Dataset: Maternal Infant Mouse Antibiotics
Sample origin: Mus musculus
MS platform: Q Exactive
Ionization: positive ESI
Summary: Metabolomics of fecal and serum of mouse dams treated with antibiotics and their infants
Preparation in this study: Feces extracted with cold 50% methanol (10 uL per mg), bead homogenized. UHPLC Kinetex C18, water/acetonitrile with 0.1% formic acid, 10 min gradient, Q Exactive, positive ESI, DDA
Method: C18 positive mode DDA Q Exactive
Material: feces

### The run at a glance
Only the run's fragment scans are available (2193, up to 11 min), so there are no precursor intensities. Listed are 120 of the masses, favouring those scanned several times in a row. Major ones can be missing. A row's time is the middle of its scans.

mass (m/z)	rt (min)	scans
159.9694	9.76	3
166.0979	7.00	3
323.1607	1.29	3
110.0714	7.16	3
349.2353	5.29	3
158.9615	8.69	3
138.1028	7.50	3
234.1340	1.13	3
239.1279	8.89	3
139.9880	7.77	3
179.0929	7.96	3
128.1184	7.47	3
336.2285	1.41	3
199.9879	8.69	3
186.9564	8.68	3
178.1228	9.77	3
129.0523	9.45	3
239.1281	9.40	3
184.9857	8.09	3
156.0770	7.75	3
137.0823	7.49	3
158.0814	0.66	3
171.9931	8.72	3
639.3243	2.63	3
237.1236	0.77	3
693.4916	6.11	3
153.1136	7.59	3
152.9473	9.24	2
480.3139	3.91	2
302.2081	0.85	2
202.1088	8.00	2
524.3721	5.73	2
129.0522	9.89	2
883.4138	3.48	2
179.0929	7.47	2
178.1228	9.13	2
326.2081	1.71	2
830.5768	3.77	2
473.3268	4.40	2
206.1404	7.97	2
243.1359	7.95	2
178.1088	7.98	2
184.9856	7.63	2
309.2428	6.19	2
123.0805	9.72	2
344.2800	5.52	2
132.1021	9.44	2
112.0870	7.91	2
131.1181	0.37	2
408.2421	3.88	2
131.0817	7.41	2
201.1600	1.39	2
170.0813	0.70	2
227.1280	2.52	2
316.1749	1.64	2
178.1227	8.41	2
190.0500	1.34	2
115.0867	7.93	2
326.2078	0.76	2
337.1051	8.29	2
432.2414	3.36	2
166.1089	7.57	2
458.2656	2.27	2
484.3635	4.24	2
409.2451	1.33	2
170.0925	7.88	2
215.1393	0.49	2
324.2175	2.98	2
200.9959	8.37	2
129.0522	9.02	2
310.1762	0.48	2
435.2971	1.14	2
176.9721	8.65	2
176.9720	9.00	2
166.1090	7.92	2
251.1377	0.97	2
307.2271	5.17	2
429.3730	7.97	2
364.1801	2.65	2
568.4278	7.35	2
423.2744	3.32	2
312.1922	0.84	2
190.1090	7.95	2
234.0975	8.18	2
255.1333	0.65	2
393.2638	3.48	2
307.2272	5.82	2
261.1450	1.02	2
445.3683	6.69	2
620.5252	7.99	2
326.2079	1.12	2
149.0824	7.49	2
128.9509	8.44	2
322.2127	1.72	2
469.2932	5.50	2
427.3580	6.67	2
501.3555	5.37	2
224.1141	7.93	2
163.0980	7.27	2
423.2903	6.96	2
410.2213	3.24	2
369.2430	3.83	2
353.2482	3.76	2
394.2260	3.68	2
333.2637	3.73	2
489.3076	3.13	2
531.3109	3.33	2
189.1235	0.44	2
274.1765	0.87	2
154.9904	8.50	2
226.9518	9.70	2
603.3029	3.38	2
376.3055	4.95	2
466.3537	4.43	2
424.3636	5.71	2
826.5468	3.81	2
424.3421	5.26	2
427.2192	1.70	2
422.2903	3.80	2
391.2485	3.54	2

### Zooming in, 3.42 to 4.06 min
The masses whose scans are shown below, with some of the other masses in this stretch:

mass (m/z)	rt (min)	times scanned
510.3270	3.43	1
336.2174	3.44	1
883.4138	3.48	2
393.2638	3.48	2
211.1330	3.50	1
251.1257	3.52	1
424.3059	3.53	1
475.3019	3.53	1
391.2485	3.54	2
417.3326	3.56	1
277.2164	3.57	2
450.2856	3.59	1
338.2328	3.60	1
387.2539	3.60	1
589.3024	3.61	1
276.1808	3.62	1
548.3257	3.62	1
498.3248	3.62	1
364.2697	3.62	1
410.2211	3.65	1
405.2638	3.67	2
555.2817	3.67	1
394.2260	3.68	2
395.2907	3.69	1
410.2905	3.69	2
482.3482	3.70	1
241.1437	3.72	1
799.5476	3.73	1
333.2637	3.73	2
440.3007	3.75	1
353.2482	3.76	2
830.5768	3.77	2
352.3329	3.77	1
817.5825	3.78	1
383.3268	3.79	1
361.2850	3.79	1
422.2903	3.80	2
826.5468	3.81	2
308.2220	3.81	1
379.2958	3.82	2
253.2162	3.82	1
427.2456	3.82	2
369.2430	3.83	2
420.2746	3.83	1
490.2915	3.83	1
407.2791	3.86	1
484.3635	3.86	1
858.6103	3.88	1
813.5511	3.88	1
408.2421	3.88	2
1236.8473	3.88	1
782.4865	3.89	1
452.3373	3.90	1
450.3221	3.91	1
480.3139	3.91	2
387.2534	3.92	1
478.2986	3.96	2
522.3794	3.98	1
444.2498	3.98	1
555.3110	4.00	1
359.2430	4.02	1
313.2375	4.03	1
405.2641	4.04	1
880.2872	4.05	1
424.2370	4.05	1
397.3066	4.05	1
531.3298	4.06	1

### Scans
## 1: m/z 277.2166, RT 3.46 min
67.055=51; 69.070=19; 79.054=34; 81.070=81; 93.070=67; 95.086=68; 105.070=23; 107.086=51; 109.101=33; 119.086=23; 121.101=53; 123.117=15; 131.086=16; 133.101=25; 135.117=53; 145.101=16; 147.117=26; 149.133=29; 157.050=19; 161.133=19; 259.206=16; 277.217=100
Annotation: Ion formula C18H29O2+; adduct and structure open. Confidence 1.00.
Peak assignments: m/z 277.217 C18H29O2+ precursor; m/z 259.206 C18H27O+ (loss of H2O); m/z 161.133 C12H17+; m/z 149.133 C11H17+; m/z 147.117 C11H15+; m/z 145.101 C11H13+; m/z 135.117 C10H15+; m/z 133.101 C10H13+; m/z 131.086 C10H11+; m/z 123.117 C9H15+; m/z 119.086 C9H11+; m/z 109.101 C8H13+; m/z 107.086 C8H11+; m/z 105.070 C8H9+; m/z 95.086 C7H11+; m/z 93.070 C7H9+; m/z 81.070 C6H9+; m/z 79.054 C6H7+; m/z 69.070 C5H9+; m/z 67.055 C5H7+

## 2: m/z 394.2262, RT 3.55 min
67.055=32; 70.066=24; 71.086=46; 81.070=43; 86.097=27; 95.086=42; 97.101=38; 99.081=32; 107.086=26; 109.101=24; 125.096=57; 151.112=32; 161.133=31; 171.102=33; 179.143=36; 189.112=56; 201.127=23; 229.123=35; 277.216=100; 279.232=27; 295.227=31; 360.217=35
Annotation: Ion formula C18H36NO6S+; adduct and structure open. This scan alone may not settle the call. Confidence 0.95.
Peak assignments: m/z 295.227 C18H31O3+; m/z 229.123 C15H17O2+; m/z 201.127 C14H17O+; m/z 189.112 C9H17O4+; m/z 179.143 C12H19O+; m/z 171.102 C9H15O3+; m/z 161.133 C12H17+; m/z 151.112 C10H15O+; m/z 125.096 C8H13O+; m/z 109.101 C8H13+; m/z 107.086 C8H11+; m/z 99.081 C6H11O+; m/z 97.101 C7H13+; m/z 95.086 C7H11+; m/z 81.070 C6H9+; m/z 71.086 C5H11+; m/z 67.055 C5H7+

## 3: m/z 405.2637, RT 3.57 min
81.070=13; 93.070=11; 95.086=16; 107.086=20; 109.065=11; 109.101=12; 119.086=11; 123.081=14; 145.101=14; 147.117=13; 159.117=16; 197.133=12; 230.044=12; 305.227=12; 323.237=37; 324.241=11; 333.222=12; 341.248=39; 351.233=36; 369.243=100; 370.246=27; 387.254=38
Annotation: [M+H]+ of C24H36O5. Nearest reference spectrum 3a-7,12-diketo-cholanic-acid, CC(CCC(=O)O)C1CCC2C3C(=O)CC4CC(O)CCC4(C)C3CC(=O)C12C; the fit is partial, so an isomer is as likely. Belongs to Steroids and steroid derivatives.
Peak assignments: m/z 387.254 C24H35O4+ (loss of H2O); m/z 369.243 C24H33O3+ (loss of 2 H2O); m/z 351.233 C24H31O2+ (loss of 3 H2O); m/z 341.248 C23H33O2+ (loss of CH2O2 + H2O); m/z 333.222 C24H29O+; m/z 323.237 C23H31O+; m/z 305.227 C23H29+; m/z 197.133 C15H17+; m/z 159.117 C12H15+; m/z 147.117 C11H15+; m/z 145.101 C11H13+; m/z 119.086 C9H11+; m/z 109.101 C8H13+; m/z 107.086 C8H11+; m/z 95.086 C7H11+; m/z 93.070 C7H9+

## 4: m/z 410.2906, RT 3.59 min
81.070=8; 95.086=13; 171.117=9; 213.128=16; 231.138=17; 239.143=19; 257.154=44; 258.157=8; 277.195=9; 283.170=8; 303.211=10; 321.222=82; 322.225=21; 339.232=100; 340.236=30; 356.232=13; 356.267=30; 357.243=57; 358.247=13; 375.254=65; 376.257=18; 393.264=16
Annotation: Likely formula C23H36O5 ([M+NH4]+, ion C23H40NO5+). Confidence 0.94. Likely class: Steroids and steroid derivatives.
Peak assignments: m/z 393.264 C23H37O5+ (loss of NH3); m/z 375.254 C23H35O4+ (loss of H2O + NH3); m/z 357.243 C23H33O3+ (loss of 2 H2O + NH3); m/z 339.232 C23H31O2+; m/z 321.222 C23H29O+; m/z 277.195 C21H25+; m/z 213.128 C15H17O+; m/z 171.117 C13H15+; m/z 95.086 C7H11+; m/z 81.070 C6H9+
Structure candidates for C23H36O5 [M+NH4]+, most likely first: 0.25 CC(CC(=O)O)C1CCC2C3C(=O)CC4CC(O)CCC4(C)C3CC(O)C12C; 0.07 CC12CCC(O)CC1CC(=O)C1C2CC(O)C2(C)C(CCCC(=O)O)CCC12; 0.06 CCCC1(C(O)CC=CC2C(O)CC(=O)C2CC=CCCCC(=O)O)CCC1; 0.03 CC(CCC(=O)O)C1CCC2C3C(O)CC4CC(O)CCC4(C)C3CC3OC312; 0.59 something else

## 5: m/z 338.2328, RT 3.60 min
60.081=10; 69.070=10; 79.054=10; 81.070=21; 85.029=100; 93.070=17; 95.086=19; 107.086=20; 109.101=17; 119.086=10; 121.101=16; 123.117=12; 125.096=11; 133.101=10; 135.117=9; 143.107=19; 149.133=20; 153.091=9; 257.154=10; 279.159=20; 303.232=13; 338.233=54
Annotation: Lipid: CAR 12:3 (C19H31NO4, [M+H]+).
Peak assignments: m/z 338.233 C19H32NO4+ precursor; m/z 279.159 C16H23O4+ (loss of C3H9N); m/z 257.154 C17H21O2+; m/z 153.091 C9H13O2+; m/z 149.133 C11H17+; m/z 143.107 C8H15O2+; m/z 135.117 C10H15+; m/z 133.101 C10H13+; m/z 125.096 C8H13O+; m/z 123.117 C9H15+; m/z 119.086 C9H11+; m/z 109.101 C8H13+; m/z 107.086 C8H11+; m/z 95.086 C7H11+; m/z 93.070 C7H9+; m/z 85.029 C4H5O2+; m/z 81.070 C6H9+; m/z 79.054 C6H7+; m/z 69.070 C5H9+; m/z 60.081 C3H10N+

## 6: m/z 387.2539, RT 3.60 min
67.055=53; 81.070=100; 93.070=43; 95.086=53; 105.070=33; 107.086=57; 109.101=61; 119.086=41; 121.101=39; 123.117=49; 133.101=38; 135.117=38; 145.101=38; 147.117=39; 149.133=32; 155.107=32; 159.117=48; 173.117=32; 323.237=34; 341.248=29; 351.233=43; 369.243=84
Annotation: Elutes with scan 3, and the two masses fit one molecule, C24H36O5, as [M+H]+ there and [M+H-H2O]+ here. The ion is then C24H35O4+.
Peak assignments: m/z 369.243 C24H33O3+ (loss of H2O); m/z 351.233 C24H31O2+ (loss of 2 H2O); m/z 341.248 C23H33O2+ (loss of CH2O2); m/z 323.237 C23H31O+ (loss of CH2O2 + H2O); m/z 173.117 C9H17O3+; m/z 159.117 C12H15+; m/z 155.107 C9H15O2+; m/z 149.133 C11H17+; m/z 147.117 C11H15+; m/z 145.101 C11H13+; m/z 135.117 C10H15+; m/z 133.101 C10H13+; m/z 123.117 C9H15+; m/z 119.086 C9H11+; m/z 109.101 C8H13+; m/z 107.086 C8H11+; m/z 105.070 C8H9+; m/z 95.086 C7H11+; m/z 93.070 C7H9+; m/z 81.070 C6H9+; m/z 67.055 C5H7+

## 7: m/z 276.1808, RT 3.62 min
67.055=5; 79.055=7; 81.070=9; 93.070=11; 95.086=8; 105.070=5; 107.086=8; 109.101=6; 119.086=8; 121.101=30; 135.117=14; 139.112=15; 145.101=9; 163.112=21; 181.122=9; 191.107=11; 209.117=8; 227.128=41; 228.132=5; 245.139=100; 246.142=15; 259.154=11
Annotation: Ion formula C13H26NO5+; adduct and structure open. Confidence 1.00.
Peak assignments: m/z 259.154 C13H23O5+ (loss of NH3); m/z 245.139 C12H21O5+ (loss of CH5N); m/z 227.128 C12H19O4+; m/z 209.117 C12H17O3+; m/z 191.107 C12H15O2+; m/z 181.122 C11H17O2+; m/z 163.112 C11H15O+; m/z 145.101 C11H13+; m/z 139.112 C9H15O+; m/z 135.117 C10H15+; m/z 119.086 C9H11+; m/z 109.101 C8H13+; m/z 107.086 C8H11+; m/z 105.070 C8H9+; m/z 95.086 C7H11+; m/z 93.070 C7H9+; m/z 81.070 C6H9+; m/z 79.055 C6H7+; m/z 67.055 C5H7+

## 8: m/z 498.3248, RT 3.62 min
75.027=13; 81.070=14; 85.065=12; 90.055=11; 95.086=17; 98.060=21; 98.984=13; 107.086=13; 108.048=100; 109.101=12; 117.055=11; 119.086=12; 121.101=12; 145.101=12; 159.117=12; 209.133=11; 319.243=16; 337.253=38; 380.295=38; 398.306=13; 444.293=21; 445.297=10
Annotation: Likely formula C27H47NO5S ([M+H]+, ion C27H48NO5S+). Confidence 0.93. Likely class: Steroids and steroid derivatives.
Peak assignments: m/z 444.293 C27H42NO2S+ (loss of 3 H2O); m/z 398.306 C26H40NO2+; m/z 380.295 C26H38NO+; m/z 337.253 C24H33O+; m/z 319.243 C24H31+; m/z 209.133 C16H17+; m/z 159.117 C12H15+; m/z 145.101 C11H13+; m/z 119.086 C9H11+; m/z 117.055 C5H9O3+; m/z 109.101 C8H13+; m/z 108.048 C3H10NOS+; m/z 107.086 C8H11+; m/z 98.060 C5H8NO+; m/z 95.086 C7H11+; m/z 90.055 C3H8NO2+; m/z 85.065 C5H9O+; m/z 81.070 C6H9+; m/z 75.027 C3H7S+

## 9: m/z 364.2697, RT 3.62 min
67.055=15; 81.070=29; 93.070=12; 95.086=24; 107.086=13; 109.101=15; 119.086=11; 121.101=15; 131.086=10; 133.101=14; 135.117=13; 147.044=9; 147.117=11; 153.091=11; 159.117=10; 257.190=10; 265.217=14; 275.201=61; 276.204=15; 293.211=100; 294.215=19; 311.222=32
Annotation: Likely formula C18H34O6 ([M+NH4]+, ion C18H38NO6+). Confidence 0.97. Likely class: Fatty Acyls.
Peak assignments: m/z 311.222 C18H31O4+ (loss of 2 H2O + NH3); m/z 293.211 C18H29O3+; m/z 275.201 C18H27O2+; m/z 265.217 C17H29O2+; m/z 159.117 C12H15+; m/z 153.091 C9H13O2+; m/z 147.117 C11H15+; m/z 147.044 C9H7O2+; m/z 135.117 C10H15+; m/z 133.101 C10H13+; m/z 131.086 C10H11+; m/z 119.086 C9H11+; m/z 109.101 C8H13+; m/z 107.086 C8H11+; m/z 95.086 C7H11+; m/z 93.070 C7H9+; m/z 81.070 C6H9+; m/z 67.055 C5H7+
Structure candidates for C18H34O6 [M+NH4]+, most likely first: 0.46 Phloionic acid, O=C(O)CCCCCCCC(O)C(O)CCCCCCCC(=O)O; 0.54 something else

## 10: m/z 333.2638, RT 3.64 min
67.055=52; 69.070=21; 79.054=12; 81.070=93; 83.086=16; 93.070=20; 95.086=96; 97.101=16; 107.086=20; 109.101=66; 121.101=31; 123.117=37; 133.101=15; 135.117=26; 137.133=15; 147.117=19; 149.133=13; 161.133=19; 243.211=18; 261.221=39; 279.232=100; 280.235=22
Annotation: Likely formula C18H36O5 ([M+H]+, ion C18H37O5+). Confidence 0.97. Likely class: Fatty Acyls.
Peak assignments: m/z 279.232 C18H31O2+ (loss of 3 H2O); m/z 261.221 C18H29O+; m/z 243.211 C18H27+; m/z 161.133 C12H17+; m/z 149.133 C11H17+; m/z 147.117 C11H15+; m/z 137.133 C10H17+; m/z 135.117 C10H15+; m/z 133.101 C10H13+; m/z 123.117 C9H15+; m/z 109.101 C8H13+; m/z 107.086 C8H11+; m/z 97.101 C7H13+; m/z 95.086 C7H11+; m/z 93.070 C7H9+; m/z 83.086 C6H11+; m/z 81.070 C6H9+; m/z 79.054 C6H7+; m/z 69.070 C5H9+; m/z 67.055 C5H7+
Structure candidates for C18H36O5 [M+H]+, most likely first: 0.05 CCCCCC(O)C(O)CC(O)CCCCCCCCC(=O)O (in silico); 0.04 9,10,13-trihydroxystearic acid, CCCCCC(O)CCC(O)C(O)CCCCCCCC(=O)O; 0.03 9,12,13-trihydroxyoctadecanoic acid, CCCCCC(O)C(O)CCC(O)CCCCCCCC(=O)O (in silico); 0.88 something else

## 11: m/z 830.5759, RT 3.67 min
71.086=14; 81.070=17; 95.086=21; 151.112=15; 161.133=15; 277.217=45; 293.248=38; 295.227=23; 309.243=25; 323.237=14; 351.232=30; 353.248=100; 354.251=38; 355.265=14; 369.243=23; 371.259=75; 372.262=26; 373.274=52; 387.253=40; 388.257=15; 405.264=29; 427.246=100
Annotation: Low-mass fragments fit 161.133 C12H17+, 151.112 C10H15O+, 95.086 C7H11+, 81.070 C6H9+, 71.086 C5H11+.

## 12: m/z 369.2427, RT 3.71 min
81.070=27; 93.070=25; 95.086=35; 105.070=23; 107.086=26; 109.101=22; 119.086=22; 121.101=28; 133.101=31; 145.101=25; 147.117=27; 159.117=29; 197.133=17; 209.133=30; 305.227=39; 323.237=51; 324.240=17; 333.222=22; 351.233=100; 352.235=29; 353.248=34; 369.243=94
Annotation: Ion formula C24H33O3+; adduct and structure open. Confidence 1.00. Likely class: Steroids and steroid derivatives.
Peak assignments: m/z 369.243 C24H33O3+ precursor; m/z 351.233 C24H31O2+ (loss of H2O); m/z 333.222 C24H29O+ (loss of 2 H2O); m/z 323.237 C23H31O+ (loss of CH2O2); m/z 305.227 C23H29+ (loss of CH2O2 + H2O); m/z 209.133 C16H17+; m/z 197.133 C15H17+; m/z 159.117 C12H15+; m/z 147.117 C11H15+; m/z 145.101 C11H13+; m/z 133.101 C10H13+; m/z 119.086 C9H11+; m/z 109.101 C8H13+; m/z 107.086 C8H11+; m/z 105.070 C8H9+; m/z 95.086 C7H11+; m/z 93.070 C7H9+; m/z 81.070 C6H9+

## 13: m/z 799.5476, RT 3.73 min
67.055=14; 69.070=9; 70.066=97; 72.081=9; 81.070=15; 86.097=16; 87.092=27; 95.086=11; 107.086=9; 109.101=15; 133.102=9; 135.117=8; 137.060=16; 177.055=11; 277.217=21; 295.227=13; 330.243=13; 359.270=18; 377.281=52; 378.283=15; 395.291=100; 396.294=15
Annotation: Low-mass fragments fit 137.060 C8H9O2+, 135.117 C10H15+, 133.102 C10H13+, 109.101 C8H13+, 107.086 C8H11+, 95.086 C7H11+, 87.092 C4H11N2+, 86.097 C5H12N+, 81.070 C6H9+, 72.081 C4H10N+, 70.066 C4H8N+, 69.070 C5H9+, 67.055 C5H7+. Commonly read as 86.097 (leucine or isoleucine immonium), 70.066 (proline immonium), though other structures fit.

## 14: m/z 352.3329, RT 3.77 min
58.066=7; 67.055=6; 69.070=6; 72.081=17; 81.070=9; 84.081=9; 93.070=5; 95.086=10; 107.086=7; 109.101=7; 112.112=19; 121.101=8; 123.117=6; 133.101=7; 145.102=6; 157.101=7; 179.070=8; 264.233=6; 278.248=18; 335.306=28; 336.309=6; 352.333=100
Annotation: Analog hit: FA 18:3 amide of spermidine | [M+H]+ | delta -54.0470 | -C4H6. (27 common, 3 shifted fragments) That gives C21H41N3O ([M+H]+). The scaffold is a hypothesis.
Peak assignments: m/z 352.333 C21H42N3O+ precursor; m/z 335.306 C21H39N2O+ (loss of NH3); m/z 278.248 C18H32NO+ (loss of C3H10N2); m/z 264.233 C17H30NO+ (loss of C4H12N2); m/z 145.102 C11H13+; m/z 133.101 C10H13+; m/z 123.117 C9H15+; m/z 112.112 C7H14N+; m/z 109.101 C8H13+; m/z 107.086 C8H11+; m/z 95.086 C7H11+; m/z 93.070 C7H9+; m/z 84.081 C5H10N+; m/z 81.070 C6H9+; m/z 72.081 C4H10N+; m/z 69.070 C5H9+; m/z 67.055 C5H7+; m/z 58.066 C3H8N+

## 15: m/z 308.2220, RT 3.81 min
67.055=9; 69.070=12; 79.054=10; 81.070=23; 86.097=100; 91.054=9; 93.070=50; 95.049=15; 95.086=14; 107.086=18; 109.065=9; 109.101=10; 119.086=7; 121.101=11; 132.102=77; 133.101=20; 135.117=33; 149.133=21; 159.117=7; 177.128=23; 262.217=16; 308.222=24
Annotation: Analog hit: JA-L-Ile | CCC=CCC1C(=O)CCC1CC(=O)NC(C(=O)O)C(C)CC | [M+H]+ | delta -15.9949 | -O. (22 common, 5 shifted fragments) So [M+H]+ of C18H29NO3. Probably one oxygen fewer (a deoxy form); the site is not known. The scaffold is a hypothesis.
Peak assignments: m/z 308.222 C18H30NO3+ precursor; m/z 262.217 C17H28NO+ (loss of CH2O2); m/z 177.128 C12H17O+; m/z 159.117 C12H15+; m/z 149.133 C11H17+; m/z 135.117 C10H15+; m/z 133.101 C10H13+; m/z 132.102 C6H14NO2+; m/z 119.086 C9H11+; m/z 109.101 C8H13+; m/z 109.065 C7H9O+; m/z 107.086 C8H11+; m/z 95.086 C7H11+; m/z 95.049 C6H7O+; m/z 93.070 C7H9+; m/z 91.054 C7H7+; m/z 86.097 C5H12N+; m/z 81.070 C6H9+; m/z 79.054 C6H7+; m/z 69.070 C5H9+; m/z 67.055 C5H7+

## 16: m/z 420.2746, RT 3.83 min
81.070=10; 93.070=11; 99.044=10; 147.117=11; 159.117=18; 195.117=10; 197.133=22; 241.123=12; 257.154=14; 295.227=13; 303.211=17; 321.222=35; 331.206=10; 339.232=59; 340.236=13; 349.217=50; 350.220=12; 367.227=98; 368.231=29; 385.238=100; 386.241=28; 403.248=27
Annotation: Likely Dehydrocholic acid, CC(CCC(=O)O)C1CCC2C3C(=O)CC4CC(=O)CCC4(C)C3CC(=O)C12C or a close isomer (C24H34O5, [M+NH4]+). Confidence 0.87.
Peak assignments: m/z 403.248 C24H35O5+ (loss of NH3); m/z 385.238 C24H33O4+ (loss of H2O + NH3); m/z 367.227 C24H31O3+ (loss of 2 H2O + NH3); m/z 349.217 C24H29O2+; m/z 339.232 C23H31O2+; m/z 331.206 C24H27O+; m/z 321.222 C23H29O+; m/z 303.211 C23H27+; m/z 295.227 C18H31O3+; m/z 257.154 C17H21O2+; m/z 197.133 C15H17+; m/z 195.117 C15H15+; m/z 159.117 C12H15+; m/z 147.117 C11H15+; m/z 99.044 C5H7O2+; m/z 93.070 C7H9+; m/z 81.070 C6H9+
Structure candidates for C24H34O5 [M+NH4]+, most likely first: 0.36 Dehydrocholic acid, CC(CCC(=O)O)C1CCC2C3C(=O)CC4CC(=O)CCC4(C)C3CC(=O)C12C; 0.17 CC(CCC(=O)O)C1CCC2C3CC(=O)C4CC(=O)CCC4(C)C3CC(=O)C12C; 0.08 3,12,15-Trioxo-5beta-cholan-24-oic Acid, CC(CCC(=O)O)C1CC(=O)C2C3CCC4CC(=O)CCC4(C)C3CC(=O)C12C; 0.04 CC12C(=O)CC3C(C(=O)CC4(C)CC(=O)CCC34C)C1CCC2CCCC(=O)O; 0.35 something else

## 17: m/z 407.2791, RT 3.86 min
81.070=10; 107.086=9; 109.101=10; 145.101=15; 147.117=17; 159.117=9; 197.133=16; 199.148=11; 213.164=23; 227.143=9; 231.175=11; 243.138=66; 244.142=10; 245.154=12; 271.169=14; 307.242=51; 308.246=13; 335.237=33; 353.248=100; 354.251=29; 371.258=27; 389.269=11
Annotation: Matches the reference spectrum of 3-alpha-7-beta-12-keto. Formula C24H38O5, ion [M+H]+, structure CC(CCC(=O)O)C1CCC2C3C(O)CC4CC(O)CCC4(C)C3CC(=O)C12C.
Peak assignments: m/z 389.269 C24H37O4+ (loss of H2O); m/z 371.258 C24H35O3+ (loss of 2 H2O); m/z 353.248 C24H33O2+ (loss of 3 H2O); m/z 335.237 C24H31O+; m/z 307.242 C23H31+; m/z 245.154 C16H21O2+; m/z 231.175 C16H23O+; m/z 213.164 C16H21+; m/z 199.148 C15H19+; m/z 197.133 C15H17+; m/z 159.117 C12H15+; m/z 147.117 C11H15+; m/z 145.101 C11H13+; m/z 109.101 C8H13+; m/z 107.086 C8H11+; m/z 81.070 C6H9+

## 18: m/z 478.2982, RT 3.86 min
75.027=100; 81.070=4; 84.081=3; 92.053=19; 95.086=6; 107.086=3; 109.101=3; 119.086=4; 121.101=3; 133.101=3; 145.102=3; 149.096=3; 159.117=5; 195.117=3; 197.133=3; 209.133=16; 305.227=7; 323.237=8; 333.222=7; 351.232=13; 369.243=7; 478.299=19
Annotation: Level 3: related to the [M+H]+ ion of a known compound, CSCCNC1CCC2(C)C(C1)CC(O)C1C2CC(O)C2(C)C(C(C)CCC(=O)O)CCC12, with -H4 (-4.0313 Da). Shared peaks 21, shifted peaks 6. That gives C27H43NO4S ([M+H]+). The formula is firmer than the structure.
Peak assignments: m/z 478.299 C27H44NO4S+ precursor; m/z 351.232 C24H31O2+; m/z 333.222 C24H29O+; m/z 209.133 C16H17+; m/z 197.133 C15H17+; m/z 195.117 C15H15+; m/z 159.117 C12H15+; m/z 145.102 C11H13+; m/z 133.101 C10H13+; m/z 119.086 C9H11+; m/z 109.101 C8H13+; m/z 107.086 C8H11+; m/z 95.086 C7H11+; m/z 92.053 C3H10NS+; m/z 81.070 C6H9+; m/z 75.027 C3H7S+

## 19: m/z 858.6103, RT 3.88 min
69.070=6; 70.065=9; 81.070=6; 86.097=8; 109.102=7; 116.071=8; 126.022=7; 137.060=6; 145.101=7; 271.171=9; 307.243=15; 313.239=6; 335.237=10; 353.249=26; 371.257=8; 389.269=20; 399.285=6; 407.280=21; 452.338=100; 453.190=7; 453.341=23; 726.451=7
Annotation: Ion formula probably C50H84NO10+. This ion alone may not settle the call. Confidence 0.63.
Peak assignments: m/z 452.338 C26H46NO5+; m/z 407.280 C24H39O5+; m/z 389.269 C24H37O4+; m/z 353.249 C24H33O2+; m/z 335.237 C24H31O+; m/z 307.243 C23H31+; m/z 145.101 C11H13+; m/z 137.060 C8H9O2+; m/z 116.071 C5H10NO2+; m/z 109.102 C8H13+; m/z 86.097 C5H12N+; m/z 81.070 C6H9+; m/z 70.065 C4H8N+; m/z 69.070 C5H9+

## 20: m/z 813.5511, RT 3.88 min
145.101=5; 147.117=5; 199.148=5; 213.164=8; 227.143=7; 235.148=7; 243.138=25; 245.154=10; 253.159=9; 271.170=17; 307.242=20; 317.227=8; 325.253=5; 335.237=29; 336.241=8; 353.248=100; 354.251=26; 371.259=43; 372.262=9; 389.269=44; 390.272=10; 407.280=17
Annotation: Appears at about the same time as scan 17, and the two masses fit one molecule, C24H38O5, as [M+H]+ there and [2M+H]+ here. The ion is then C48H77O10+.
Peak assignments: m/z 407.280 C24H39O5+; m/z 389.269 C24H37O4+; m/z 371.259 C24H35O3+; m/z 353.248 C24H33O2+; m/z 335.237 C24H31O+; m/z 325.253 C23H33O+; m/z 317.227 C24H29+; m/z 307.242 C23H31+; m/z 271.170 C18H23O2+; m/z 253.159 C18H21O+; m/z 245.154 C16H21O2+; m/z 243.138 C16H19O2+; m/z 235.148 C18H19+; m/z 227.143 C16H19O+; m/z 213.164 C16H21+; m/z 199.148 C15H19+; m/z 147.117 C11H15+; m/z 145.101 C11H13+

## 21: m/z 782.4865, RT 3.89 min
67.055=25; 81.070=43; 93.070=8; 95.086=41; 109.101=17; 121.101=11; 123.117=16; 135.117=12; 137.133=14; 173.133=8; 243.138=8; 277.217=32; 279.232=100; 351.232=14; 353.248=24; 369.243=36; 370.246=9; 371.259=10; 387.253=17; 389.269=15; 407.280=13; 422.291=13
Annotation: Low-mass fragments fit 173.133 C13H17+, 137.133 C10H17+, 135.117 C10H15+, 123.117 C9H15+, 109.101 C8H13+, 95.086 C7H11+, 93.070 C7H9+, 81.070 C6H9+, 67.055 C5H7+.

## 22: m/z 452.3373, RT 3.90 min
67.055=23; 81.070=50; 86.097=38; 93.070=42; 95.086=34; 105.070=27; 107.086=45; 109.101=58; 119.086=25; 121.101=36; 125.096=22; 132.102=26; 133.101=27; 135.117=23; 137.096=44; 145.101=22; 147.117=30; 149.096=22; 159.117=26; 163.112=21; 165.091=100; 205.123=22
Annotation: Ion formula C26H46NO5+; adduct and structure open. Confidence 0.94.
Peak assignments: m/z 205.123 C13H17O2+; m/z 165.091 C10H13O2+; m/z 163.112 C11H15O+; m/z 159.117 C12H15+; m/z 149.096 C10H13O+; m/z 147.117 C11H15+; m/z 145.101 C11H13+; m/z 137.096 C9H13O+; m/z 135.117 C10H15+; m/z 133.101 C10H13+; m/z 125.096 C8H13O+; m/z 119.086 C9H11+; m/z 109.101 C8H13+; m/z 107.086 C8H11+; m/z 105.070 C8H9+; m/z 95.086 C7H11+; m/z 93.070 C7H9+; m/z 81.070 C6H9+; m/z 67.055 C5H7+

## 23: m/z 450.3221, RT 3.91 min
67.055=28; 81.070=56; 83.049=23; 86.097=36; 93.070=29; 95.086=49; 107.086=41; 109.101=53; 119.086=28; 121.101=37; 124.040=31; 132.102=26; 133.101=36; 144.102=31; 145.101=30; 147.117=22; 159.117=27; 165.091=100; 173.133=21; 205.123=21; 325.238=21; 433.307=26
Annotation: Ion formula C26H44NO5+; adduct and structure open. Confidence 0.98.
Peak assignments: m/z 325.238 C19H33O4+; m/z 205.123 C13H17O2+; m/z 173.133 C13H17+; m/z 165.091 C10H13O2+; m/z 159.117 C12H15+; m/z 147.117 C11H15+; m/z 145.101 C11H13+; m/z 133.101 C10H13+; m/z 119.086 C9H11+; m/z 109.101 C8H13+; m/z 107.086 C8H11+; m/z 95.086 C7H11+; m/z 93.070 C7H9+; m/z 83.049 C5H7O+; m/z 81.070 C6H9+; m/z 67.055 C5H7+

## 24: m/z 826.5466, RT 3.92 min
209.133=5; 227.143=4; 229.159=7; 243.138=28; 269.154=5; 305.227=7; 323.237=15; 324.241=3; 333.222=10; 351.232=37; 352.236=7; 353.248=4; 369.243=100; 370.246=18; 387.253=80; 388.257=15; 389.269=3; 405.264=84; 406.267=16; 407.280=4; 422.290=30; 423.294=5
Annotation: [2M+NH4]+ of C24H36O5; a weak lead is 3a-7,12-diketo-cholanic-acid, CC(CCC(=O)O)C1CCC2C3C(=O)CC4CC(O)CCC4(C)C3CC(=O)C12C or something close to it. Confidence 0.56. Likely class: Steroids and steroid derivatives. This ion alone may not settle the call.
Peak assignments: m/z 422.290 C24H40NO5+; m/z 407.280 C24H39O5+; m/z 405.264 C24H37O5+; m/z 387.253 C24H35O4+; m/z 369.243 C24H33O3+; m/z 351.232 C24H31O2+; m/z 333.222 C24H29O+; m/z 323.237 C23H31O+; m/z 305.227 C23H29+; m/z 269.154 C18H21O2+; m/z 243.138 C16H19O2+; m/z 229.159 C16H21O+; m/z 209.133 C16H17+

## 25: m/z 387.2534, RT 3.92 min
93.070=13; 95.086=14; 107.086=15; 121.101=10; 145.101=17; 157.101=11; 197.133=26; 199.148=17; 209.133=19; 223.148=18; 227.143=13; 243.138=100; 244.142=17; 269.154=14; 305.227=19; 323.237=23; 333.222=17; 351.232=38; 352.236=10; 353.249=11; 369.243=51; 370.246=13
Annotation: Ion formula C24H35O4+; adduct and structure open. Confidence 1.00. Likely class: Steroids and steroid derivatives. May be an in-source fragment.
Peak assignments: m/z 369.243 C24H33O3+ (loss of H2O); m/z 351.232 C24H31O2+ (loss of 2 H2O); m/z 333.222 C24H29O+ (loss of 3 H2O); m/z 323.237 C23H31O+ (loss of CH2O2 + H2O); m/z 305.227 C23H29+; m/z 269.154 C18H21O2+; m/z 243.138 C16H19O2+; m/z 227.143 C16H19O+; m/z 223.148 C17H19+; m/z 209.133 C16H17+; m/z 199.148 C15H19+; m/z 197.133 C15H17+; m/z 157.101 C12H13+; m/z 145.101 C11H13+; m/z 107.086 C8H11+; m/z 95.086 C7H11+; m/z 93.070 C7H9+

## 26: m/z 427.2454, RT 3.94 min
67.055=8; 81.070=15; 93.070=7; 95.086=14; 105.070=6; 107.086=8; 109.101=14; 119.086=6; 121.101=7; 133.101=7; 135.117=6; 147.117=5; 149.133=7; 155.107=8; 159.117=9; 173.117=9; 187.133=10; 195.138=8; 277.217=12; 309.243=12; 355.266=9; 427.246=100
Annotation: Ion formula probably C24H36NaO5+. This ion alone may not settle the call. Confidence 0.53.
Peak assignments: m/z 427.246 C24H36NaO5+ precursor; m/z 309.243 C19H33O3+; m/z 277.217 C18H29O2+; m/z 195.138 C12H19O2+; m/z 187.133 C10H19O3+; m/z 173.117 C9H17O3+; m/z 159.117 C12H15+; m/z 155.107 C9H15O2+; m/z 149.133 C11H17+; m/z 147.117 C11H15+; m/z 135.117 C10H15+; m/z 133.101 C10H13+; m/z 119.086 C9H11+; m/z 109.101 C8H13+; m/z 107.086 C8H11+; m/z 105.070 C8H9+; m/z 95.086 C7H11+; m/z 93.070 C7H9+; m/z 81.070 C6H9+; m/z 67.055 C5H7+

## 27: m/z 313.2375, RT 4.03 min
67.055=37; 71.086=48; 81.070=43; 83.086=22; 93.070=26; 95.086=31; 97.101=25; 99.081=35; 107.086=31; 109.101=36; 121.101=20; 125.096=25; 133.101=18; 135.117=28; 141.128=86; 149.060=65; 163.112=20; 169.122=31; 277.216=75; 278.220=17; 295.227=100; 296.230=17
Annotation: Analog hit: FA 18:2;O | [M+H]+ | delta +15.9949 | +O. 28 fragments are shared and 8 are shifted. That gives C18H32O4 ([M+H]+). The formula is firmer than the structure.
Peak assignments: m/z 295.227 C18H31O3+ (loss of H2O); m/z 277.216 C18H29O2+ (loss of 2 H2O); m/z 169.122 C10H17O2+; m/z 163.112 C11H15O+; m/z 135.117 C10H15+; m/z 133.101 C10H13+; m/z 125.096 C8H13O+; m/z 109.101 C8H13+; m/z 107.086 C8H11+; m/z 99.081 C6H11O+; m/z 97.101 C7H13+; m/z 95.086 C7H11+; m/z 93.070 C7H9+; m/z 83.086 C6H11+; m/z 81.070 C6H9+; m/z 71.086 C5H11+; m/z 67.055 C5H7+

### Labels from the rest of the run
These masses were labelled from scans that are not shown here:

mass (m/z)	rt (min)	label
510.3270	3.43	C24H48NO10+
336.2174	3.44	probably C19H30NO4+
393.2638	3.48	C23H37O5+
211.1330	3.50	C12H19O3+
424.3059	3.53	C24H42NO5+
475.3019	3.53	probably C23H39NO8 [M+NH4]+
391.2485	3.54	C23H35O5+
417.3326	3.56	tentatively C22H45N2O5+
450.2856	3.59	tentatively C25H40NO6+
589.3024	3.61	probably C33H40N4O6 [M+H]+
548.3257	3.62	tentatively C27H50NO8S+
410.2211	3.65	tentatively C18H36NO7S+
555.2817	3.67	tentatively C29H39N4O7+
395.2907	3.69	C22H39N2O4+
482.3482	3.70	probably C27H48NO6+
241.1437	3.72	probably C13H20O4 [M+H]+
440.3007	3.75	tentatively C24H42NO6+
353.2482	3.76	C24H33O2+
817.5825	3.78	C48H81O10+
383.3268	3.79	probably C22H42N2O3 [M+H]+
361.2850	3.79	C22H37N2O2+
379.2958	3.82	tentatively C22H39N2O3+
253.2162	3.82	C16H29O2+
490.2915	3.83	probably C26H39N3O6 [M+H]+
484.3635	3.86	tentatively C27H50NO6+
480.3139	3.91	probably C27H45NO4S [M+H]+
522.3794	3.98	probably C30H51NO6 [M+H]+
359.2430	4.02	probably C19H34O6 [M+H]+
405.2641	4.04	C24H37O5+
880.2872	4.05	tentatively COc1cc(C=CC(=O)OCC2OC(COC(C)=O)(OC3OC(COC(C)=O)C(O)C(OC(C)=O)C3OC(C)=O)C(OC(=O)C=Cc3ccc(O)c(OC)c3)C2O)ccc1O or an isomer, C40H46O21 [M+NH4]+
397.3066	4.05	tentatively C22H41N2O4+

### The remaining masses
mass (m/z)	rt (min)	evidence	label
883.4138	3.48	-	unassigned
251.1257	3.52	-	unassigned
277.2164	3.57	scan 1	C18H29O2+
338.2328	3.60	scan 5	CAR 12:3, C19H31NO4 [M+H]+
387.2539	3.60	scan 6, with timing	probably [M+H-H2O]+ of the molecule that gives 405.2638 (tentatively 3a-7,12-diketo-cholanic-acid or an isomer)
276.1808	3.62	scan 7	C13H26NO5+
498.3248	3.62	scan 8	probably C27H47NO5S [M+H]+
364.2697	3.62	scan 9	probably C18H34O6 [M+NH4]+
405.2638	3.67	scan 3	tentatively 3a-7,12-diketo-cholanic-acid or an isomer, C24H36O5 [M+H]+
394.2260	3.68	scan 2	probably C18H36NO6S+
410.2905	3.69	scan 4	probably C23H36O5 [M+NH4]+
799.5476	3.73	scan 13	unassigned
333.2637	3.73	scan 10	probably C18H36O5 [M+H]+
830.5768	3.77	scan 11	unassigned
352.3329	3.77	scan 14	probably C21H41N3O [M+H]+
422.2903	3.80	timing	probably [M+NH4]+ of the molecule that gives 826.5468 (tentatively 3a-7,12-diketo-cholanic-acid or an isomer)
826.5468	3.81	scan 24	tentatively 3a-7,12-diketo-cholanic-acid or an isomer, C24H36O5 [2M+NH4]+
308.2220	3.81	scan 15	probably C18H29NO3 [M+H]+
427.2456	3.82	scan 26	tentatively C24H36NaO5+
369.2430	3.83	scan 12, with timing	probably [M+H-2H2O]+ of the molecule that gives 826.5468 (tentatively 3a-7,12-diketo-cholanic-acid or an isomer)
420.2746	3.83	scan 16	likely Dehydrocholic acid or an isomer, C24H34O5 [M+NH4]+
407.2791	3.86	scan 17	putatively 3-alpha-7-beta-12-keto, C24H38O5 [M+H]+
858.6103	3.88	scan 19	tentatively C50H84NO10+
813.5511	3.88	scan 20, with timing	probably [2M+H]+ of the molecule that gives 407.2791 (putatively 3-alpha-7-beta-12-keto)
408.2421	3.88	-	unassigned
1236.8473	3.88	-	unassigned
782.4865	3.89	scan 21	unassigned
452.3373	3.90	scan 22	C26H46NO5+
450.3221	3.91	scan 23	C26H44NO5+
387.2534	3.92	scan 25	C24H35O4+
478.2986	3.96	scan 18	probably C27H43NO4S [M+H]+
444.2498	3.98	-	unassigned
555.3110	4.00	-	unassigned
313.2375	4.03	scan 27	probably C18H32O4 [M+H]+
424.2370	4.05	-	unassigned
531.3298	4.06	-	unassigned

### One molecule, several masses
- At 3.67 min, 2 masses probably come from one molecule, tentatively 3a-7,12-diketo-cholanic-acid or an isomer (C24H36O5): 405.2638 [M+H]+ and 387.2539 [M+H-H2O]+.
- At 3.81 min, 3 masses probably come from one molecule, tentatively 3a-7,12-diketo-cholanic-acid or an isomer (C24H36O5): 826.5468 [2M+NH4]+, 422.2903 [M+NH4]+ and 369.2430 [M+H-2H2O]+.
- At 3.86 min, 2 masses probably come from one molecule, putatively 3-alpha-7-beta-12-keto (C24H38O5): 407.2791 [M+H]+ and 813.5511 [2M+H]+.